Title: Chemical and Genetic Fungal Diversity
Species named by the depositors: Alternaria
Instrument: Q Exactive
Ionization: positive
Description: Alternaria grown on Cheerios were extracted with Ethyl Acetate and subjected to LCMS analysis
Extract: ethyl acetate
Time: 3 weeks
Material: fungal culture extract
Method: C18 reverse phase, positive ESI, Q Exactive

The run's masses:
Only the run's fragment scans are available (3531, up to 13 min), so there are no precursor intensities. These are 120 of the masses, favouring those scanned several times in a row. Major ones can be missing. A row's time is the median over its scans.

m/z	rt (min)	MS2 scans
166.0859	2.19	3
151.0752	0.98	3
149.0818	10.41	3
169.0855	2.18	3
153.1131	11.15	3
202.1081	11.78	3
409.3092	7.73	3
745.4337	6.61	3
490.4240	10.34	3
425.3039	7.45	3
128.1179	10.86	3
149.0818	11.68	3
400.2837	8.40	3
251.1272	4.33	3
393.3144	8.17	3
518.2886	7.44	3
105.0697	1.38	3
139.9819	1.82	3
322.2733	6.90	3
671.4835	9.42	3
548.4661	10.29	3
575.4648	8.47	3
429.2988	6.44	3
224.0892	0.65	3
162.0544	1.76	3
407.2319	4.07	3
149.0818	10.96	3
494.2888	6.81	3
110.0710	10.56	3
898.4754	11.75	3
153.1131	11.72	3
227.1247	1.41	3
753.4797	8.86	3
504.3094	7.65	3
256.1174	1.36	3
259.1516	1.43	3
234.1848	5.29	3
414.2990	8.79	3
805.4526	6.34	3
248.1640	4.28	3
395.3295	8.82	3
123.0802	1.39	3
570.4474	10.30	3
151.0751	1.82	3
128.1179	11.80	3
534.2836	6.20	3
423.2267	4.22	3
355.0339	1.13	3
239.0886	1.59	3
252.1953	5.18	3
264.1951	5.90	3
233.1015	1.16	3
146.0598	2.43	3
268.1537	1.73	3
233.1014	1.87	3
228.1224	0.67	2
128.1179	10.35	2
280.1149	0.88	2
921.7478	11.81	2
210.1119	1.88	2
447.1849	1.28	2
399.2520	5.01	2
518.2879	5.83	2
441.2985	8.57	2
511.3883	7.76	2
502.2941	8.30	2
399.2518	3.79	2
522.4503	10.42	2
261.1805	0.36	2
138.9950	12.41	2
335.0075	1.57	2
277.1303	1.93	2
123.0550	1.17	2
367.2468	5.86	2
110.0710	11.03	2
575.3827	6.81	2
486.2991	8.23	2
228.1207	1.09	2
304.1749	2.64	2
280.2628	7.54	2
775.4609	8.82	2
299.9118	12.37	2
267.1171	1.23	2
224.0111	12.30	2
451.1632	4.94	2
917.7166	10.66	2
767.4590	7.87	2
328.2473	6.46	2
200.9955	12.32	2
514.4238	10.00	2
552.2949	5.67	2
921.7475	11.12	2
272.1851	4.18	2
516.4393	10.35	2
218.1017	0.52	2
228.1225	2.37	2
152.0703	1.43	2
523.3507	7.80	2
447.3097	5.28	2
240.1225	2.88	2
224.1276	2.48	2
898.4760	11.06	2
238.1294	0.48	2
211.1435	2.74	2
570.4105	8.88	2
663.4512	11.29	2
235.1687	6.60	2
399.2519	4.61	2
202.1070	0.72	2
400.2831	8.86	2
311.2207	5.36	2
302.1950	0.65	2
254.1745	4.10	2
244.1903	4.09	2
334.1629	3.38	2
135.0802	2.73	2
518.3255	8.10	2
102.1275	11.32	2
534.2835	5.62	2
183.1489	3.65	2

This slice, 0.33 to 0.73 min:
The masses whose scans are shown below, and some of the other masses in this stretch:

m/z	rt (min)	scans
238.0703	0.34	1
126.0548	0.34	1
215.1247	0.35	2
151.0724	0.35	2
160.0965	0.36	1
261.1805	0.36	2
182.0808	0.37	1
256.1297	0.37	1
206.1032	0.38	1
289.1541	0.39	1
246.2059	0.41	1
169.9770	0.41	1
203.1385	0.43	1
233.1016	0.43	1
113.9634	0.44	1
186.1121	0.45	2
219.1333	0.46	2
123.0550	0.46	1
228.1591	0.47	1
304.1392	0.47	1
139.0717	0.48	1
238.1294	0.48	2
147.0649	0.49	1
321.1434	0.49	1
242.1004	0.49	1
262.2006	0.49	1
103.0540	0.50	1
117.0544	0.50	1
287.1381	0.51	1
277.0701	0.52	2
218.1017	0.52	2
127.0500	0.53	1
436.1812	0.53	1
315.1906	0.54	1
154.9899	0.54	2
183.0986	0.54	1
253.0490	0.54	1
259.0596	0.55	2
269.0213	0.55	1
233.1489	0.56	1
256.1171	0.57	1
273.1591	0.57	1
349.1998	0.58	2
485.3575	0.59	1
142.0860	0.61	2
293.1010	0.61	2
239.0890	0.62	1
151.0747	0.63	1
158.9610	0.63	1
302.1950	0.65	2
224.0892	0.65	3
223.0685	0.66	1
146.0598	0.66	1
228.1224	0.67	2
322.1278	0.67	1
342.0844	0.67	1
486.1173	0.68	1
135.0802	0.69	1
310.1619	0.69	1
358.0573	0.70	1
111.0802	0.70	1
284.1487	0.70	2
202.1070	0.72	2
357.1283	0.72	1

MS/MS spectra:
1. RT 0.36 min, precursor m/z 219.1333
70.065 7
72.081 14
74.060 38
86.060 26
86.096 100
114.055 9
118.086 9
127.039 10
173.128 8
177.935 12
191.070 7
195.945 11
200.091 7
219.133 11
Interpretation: Ion C9H19N2O4+, likely [M+H]+ of C9H18N2O4; structure open. Confidence 0.94. Class: Carboxylic acids and derivatives.

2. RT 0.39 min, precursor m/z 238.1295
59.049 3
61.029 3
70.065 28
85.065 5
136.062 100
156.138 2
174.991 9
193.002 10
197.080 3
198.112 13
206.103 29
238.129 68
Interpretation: Assigned ions: 206.103 C9H12N5O+, 136.062 C5H6N5+, 85.065 C5H9O+, 70.065 C4H8N+. Ion C10H16N5O2+, likely [M+H]+ of C10H15N5O2; structure open. Confidence 0.90.

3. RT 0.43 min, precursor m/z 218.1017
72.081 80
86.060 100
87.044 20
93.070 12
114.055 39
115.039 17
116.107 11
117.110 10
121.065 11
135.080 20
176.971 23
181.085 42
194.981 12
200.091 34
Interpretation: Fragments: 200.091 C9H14NO4+, 114.055 C5H8NO2+, 86.060 C4H8NO+, 72.081 C4H10N+. Ion C9H16NO5+, likely [M+H]+ of C9H15NO5; structure open. Confidence 0.97. Class: Carboxylic acids and derivatives.

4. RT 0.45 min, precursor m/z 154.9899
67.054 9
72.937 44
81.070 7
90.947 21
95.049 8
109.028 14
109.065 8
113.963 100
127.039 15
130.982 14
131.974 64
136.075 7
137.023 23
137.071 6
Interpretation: Probably not a sample metabolite as such: iron adduct ion, FeC4H7N2O+. Confidence 0.93.

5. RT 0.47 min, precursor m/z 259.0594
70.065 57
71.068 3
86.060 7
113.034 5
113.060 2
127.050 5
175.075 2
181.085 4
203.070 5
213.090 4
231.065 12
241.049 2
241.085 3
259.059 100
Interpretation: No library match. No confident formula. Precursor loses CO to 231.065. Small ions: 127.050 C5H7N2O2+, 113.034 C4H5N2O2+, 86.060 C4H8NO+, 70.065 C4H8N+. Commonly read as 70.065 (proline immonium), though other structures fit.

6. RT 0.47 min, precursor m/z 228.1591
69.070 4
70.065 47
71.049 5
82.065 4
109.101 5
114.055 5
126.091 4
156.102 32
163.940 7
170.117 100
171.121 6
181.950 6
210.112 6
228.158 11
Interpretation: Ion C12H22NO3+, likely [M+H]+ of C12H21NO3; structure open. Confidence 0.82.

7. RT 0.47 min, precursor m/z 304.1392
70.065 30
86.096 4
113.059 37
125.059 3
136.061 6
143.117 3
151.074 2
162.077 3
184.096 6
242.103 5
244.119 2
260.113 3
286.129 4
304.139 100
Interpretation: Assigned ions: 184.096 C9H14NO3+, 136.061 C5H6N5+, 113.059 C6H9O2+, 70.065 C4H8N+. Ion formula probably C14H18N5O3+. Confidence 0.59.

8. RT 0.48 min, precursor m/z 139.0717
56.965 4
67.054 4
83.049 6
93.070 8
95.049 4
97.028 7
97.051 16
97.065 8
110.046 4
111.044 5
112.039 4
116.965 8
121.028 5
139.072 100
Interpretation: Ion formula probably C4H7N6+. This scan alone may not settle the call.

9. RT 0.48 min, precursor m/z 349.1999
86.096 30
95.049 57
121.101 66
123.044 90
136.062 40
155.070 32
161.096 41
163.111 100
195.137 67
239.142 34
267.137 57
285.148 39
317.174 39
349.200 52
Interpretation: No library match. No confident formula. Precursor loses CH4O to 317.174. Small ions: 163.111 C11H15O+, 136.062 C5H6N5+, 123.044 C7H7O2+, 121.101 C9H13+, 95.049 C6H7O+. Commonly read as 136.062 (protonated adenine), though other structures fit.

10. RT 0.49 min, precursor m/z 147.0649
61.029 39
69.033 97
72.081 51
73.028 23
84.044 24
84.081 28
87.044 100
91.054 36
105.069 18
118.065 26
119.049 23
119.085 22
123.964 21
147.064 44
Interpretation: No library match. No confident formula. Precursor loses C2H4O2 to 87.044. Small ions: 87.044 C4H7O2+, 84.081 C5H10N+, 84.044 C4H6NO+, 69.033 C4H5O+, 61.029 C2H5O2+. Commonly read as 84.081 (lysine or pipecolate immonium), 84.044 (glutamate or glutamine fragment), though other structures fit.

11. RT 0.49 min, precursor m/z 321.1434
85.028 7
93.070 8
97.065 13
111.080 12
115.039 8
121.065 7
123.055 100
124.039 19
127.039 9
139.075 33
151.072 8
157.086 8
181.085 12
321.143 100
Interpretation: Fragment formulas: 139.075 C8H11O2+, 124.039 C6H6NO2+, 123.055 C6H7N2O+. Level 4: C16H20N2O5 | [M+H]+.

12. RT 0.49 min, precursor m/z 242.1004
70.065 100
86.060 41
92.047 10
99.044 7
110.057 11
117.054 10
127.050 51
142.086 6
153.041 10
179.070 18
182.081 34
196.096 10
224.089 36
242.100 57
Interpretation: Likely Zeatin, CC(=CCNc1nc[nH]c2ncnc1-2)CO (C10H13N5O, [M+Na]+). This ion alone may not settle the call. Confidence 0.85.

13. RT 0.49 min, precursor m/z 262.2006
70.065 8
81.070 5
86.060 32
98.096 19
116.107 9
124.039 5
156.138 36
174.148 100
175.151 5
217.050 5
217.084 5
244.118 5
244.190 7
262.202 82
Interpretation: Peaks explained: 174.148 C9H20NO2+, 156.138 C9H18NO+, 98.096 C6H12N+, 86.060 C4H8NO+. The ion is C13H28NO4+. Confidence 0.93.

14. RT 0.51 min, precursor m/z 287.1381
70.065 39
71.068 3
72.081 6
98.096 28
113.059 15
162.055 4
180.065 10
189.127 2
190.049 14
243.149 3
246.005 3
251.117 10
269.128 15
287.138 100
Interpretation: Assigned ions: 269.128 C16H17N2O2+, 190.049 C10H8NO3+, 180.065 C9H10NO3+, 113.059 C6H9O2+, 98.096 C6H12N+, 70.065 C4H8N+. Ion C16H19N2O3+, likely [M+H]+ of C16H18N2O3; structure open. Confidence 0.82.

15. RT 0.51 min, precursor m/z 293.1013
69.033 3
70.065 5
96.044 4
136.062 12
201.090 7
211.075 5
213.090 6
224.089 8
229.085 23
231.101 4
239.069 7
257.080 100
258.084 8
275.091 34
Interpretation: Assigned product ions: 275.091 C15H15O5+, 257.080 C15H13O4+, 239.069 C15H11O3+, 229.085 C14H13O3+. Tentative: Altenuene (C15H16O6, [M+H]+), c12cc(OC)cc(O)c1C(=O)OC1(C)CC(O)C(O)C=C21, or a close isomer.

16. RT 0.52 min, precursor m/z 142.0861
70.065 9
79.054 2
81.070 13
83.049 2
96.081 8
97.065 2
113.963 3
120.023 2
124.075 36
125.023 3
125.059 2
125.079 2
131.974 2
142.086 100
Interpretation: Assigned ions: 124.075 C7H10NO+, 81.070 C6H9+. The ion is C7H12NO2+. Confidence 0.97.

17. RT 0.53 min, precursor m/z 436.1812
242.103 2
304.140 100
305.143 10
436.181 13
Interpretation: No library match. Candidate ion formulas, none certain: C19H34NO6S2+ 0.09. Precursor loses C5H8O4 to 304.140.

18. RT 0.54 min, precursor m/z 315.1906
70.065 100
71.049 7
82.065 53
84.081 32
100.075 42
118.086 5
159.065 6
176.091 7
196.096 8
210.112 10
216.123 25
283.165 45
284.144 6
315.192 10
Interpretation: Peaks explained: 283.165 C14H23N2O4+, 216.123 C10H18NO4+, 100.075 C5H10NO+, 84.081 C5H10N+, 82.065 C5H8N+, 70.065 C4H8N+. Ion C15H27N2O5+, likely [M+H]+ of C15H26N2O5; structure open. Confidence 0.83.

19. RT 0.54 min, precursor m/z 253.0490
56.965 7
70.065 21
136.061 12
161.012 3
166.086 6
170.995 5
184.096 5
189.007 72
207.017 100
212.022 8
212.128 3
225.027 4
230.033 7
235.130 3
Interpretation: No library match. No confident formula. Small ions: 136.061 C5H6N5+, 70.065 C4H8N+. Commonly read as 70.065 (proline immonium), though other structures fit.

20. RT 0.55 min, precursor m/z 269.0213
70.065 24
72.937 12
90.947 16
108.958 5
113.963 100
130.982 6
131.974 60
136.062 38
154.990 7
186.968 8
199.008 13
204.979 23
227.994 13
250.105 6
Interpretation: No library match. No confident formula.

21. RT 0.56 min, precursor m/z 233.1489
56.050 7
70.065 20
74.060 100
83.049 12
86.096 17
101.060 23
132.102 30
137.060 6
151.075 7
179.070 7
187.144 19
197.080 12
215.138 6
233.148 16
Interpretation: Assigned product ions: 132.102 C6H14NO2+, 74.060 C3H8NO+. Ion C10H21N2O4+, likely [M+H]+ of C10H20N2O4; structure open. Confidence 0.99.
Candidates for C10H20N2O4 [M+H]+, with the chance of each:
Thr-Ile, CCC(C)C(NC(=O)C(N)C(C)O)C(=O)O: 14%
Threonylleucine, CC(C)CC(NC(=O)C(N)C(C)O)C(=O)O: 11%
other: 75%

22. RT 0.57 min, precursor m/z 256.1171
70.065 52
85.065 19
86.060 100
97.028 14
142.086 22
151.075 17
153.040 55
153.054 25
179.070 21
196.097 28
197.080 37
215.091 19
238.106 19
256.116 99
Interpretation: Fragments: 86.060 C4H8NO+, 70.065 C4H8N+. The ion is C12H18NO5+. Confidence 0.98.

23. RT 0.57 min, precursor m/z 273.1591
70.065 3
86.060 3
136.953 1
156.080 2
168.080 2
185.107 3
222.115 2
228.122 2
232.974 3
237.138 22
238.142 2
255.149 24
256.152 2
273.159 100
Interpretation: Assigned product ions: 255.149 C16H19N2O+, 237.138 C16H17N2+. Ion C16H21N2O2+, likely [M+H]+ of C16H20N2O2; structure open. Confidence 0.99.

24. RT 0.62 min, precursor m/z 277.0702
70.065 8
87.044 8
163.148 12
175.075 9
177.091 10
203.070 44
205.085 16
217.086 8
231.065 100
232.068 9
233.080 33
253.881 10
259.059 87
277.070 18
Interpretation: Assigned ions: 259.059 C14H11O5+, 233.080 C13H13O4+, 231.065 C13H11O4+, 203.070 C12H11O3+. Ion C14H13O6+, likely [M+H]+ of C14H12O6; structure open. Confidence 0.95.

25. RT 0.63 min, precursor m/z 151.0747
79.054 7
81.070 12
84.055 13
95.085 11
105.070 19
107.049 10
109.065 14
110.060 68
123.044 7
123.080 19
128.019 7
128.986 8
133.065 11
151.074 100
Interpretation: Assigned product ions: 123.080 C8H11O+, 105.070 C8H9+. The ion is C9H11O2+. Confidence 0.94.

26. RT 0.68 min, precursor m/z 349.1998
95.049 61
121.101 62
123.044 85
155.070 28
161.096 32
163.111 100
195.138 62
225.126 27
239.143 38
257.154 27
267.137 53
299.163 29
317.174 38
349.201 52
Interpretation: Fragment formulas: 163.111 C11H15O+, 123.044 C7H7O2+. Formula only (level 4): ion C20H29O5+; adduct uncertain.

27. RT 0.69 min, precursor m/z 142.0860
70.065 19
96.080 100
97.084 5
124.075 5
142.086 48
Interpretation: Fragment formulas: 124.075 C7H10NO+, 96.080 C6H10N+, 70.065 C4H8N+. The ion is C7H12NO2+. Confidence 1.00.

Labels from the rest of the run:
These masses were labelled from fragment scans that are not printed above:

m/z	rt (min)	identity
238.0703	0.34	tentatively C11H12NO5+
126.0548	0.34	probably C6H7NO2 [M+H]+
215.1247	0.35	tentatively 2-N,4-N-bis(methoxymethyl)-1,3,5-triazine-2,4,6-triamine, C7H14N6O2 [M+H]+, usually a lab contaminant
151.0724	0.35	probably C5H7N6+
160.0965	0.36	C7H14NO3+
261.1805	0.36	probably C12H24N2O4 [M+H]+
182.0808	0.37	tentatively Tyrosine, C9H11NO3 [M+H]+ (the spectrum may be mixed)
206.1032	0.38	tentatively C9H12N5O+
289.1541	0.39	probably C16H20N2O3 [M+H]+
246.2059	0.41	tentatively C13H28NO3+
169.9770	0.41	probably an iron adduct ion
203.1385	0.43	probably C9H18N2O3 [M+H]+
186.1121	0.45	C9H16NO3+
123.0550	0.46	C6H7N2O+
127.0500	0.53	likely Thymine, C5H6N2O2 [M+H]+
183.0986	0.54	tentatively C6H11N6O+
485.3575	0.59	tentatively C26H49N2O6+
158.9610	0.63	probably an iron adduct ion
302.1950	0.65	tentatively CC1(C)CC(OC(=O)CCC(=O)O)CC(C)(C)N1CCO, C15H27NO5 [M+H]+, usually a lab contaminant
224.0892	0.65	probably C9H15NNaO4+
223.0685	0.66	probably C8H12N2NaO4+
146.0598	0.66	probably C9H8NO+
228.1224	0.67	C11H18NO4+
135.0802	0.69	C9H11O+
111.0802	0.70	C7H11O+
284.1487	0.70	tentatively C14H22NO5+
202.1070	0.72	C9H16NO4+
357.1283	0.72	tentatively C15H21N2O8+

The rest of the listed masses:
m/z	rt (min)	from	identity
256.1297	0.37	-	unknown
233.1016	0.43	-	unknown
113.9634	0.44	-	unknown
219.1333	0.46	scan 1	probably C9H18N2O4 [M+H]+
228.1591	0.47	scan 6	probably C12H21NO3 [M+H]+
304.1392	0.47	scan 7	tentatively C14H18N5O3+
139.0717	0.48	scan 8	tentatively C4H7N6+
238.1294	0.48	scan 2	probably C10H15N5O2 [M+H]+
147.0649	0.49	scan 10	unknown
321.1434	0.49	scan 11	probably C16H20N2O5 [M+H]+
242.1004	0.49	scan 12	likely Zeatin, C10H13N5O [M+Na]+
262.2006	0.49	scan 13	C13H28NO4+
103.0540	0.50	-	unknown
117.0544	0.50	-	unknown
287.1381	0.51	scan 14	probably C16H18N2O3 [M+H]+
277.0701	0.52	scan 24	probably C14H12O6 [M+H]+
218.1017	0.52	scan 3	probably C9H15NO5 [M+H]+
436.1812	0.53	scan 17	unknown
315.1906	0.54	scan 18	probably C15H26N2O5 [M+H]+
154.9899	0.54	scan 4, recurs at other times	probably an iron adduct ion (perhaps background, or a peak's tail)
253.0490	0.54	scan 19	unknown
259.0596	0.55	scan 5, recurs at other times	unknown (perhaps background, or a peak's tail)
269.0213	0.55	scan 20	unknown
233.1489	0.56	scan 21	probably C10H20N2O4 [M+H]+
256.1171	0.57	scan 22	C12H18NO5+
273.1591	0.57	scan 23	probably C16H20N2O2 [M+H]+
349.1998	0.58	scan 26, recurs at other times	C20H29O5+ (perhaps background, or a peak's tail)
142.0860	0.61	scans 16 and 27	C7H12NO2+
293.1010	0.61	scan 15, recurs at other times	tentatively Altenuene or an isomer, C15H16O6 [M+H]+ (perhaps background, or a peak's tail)
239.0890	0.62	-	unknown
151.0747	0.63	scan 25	C9H11O2+
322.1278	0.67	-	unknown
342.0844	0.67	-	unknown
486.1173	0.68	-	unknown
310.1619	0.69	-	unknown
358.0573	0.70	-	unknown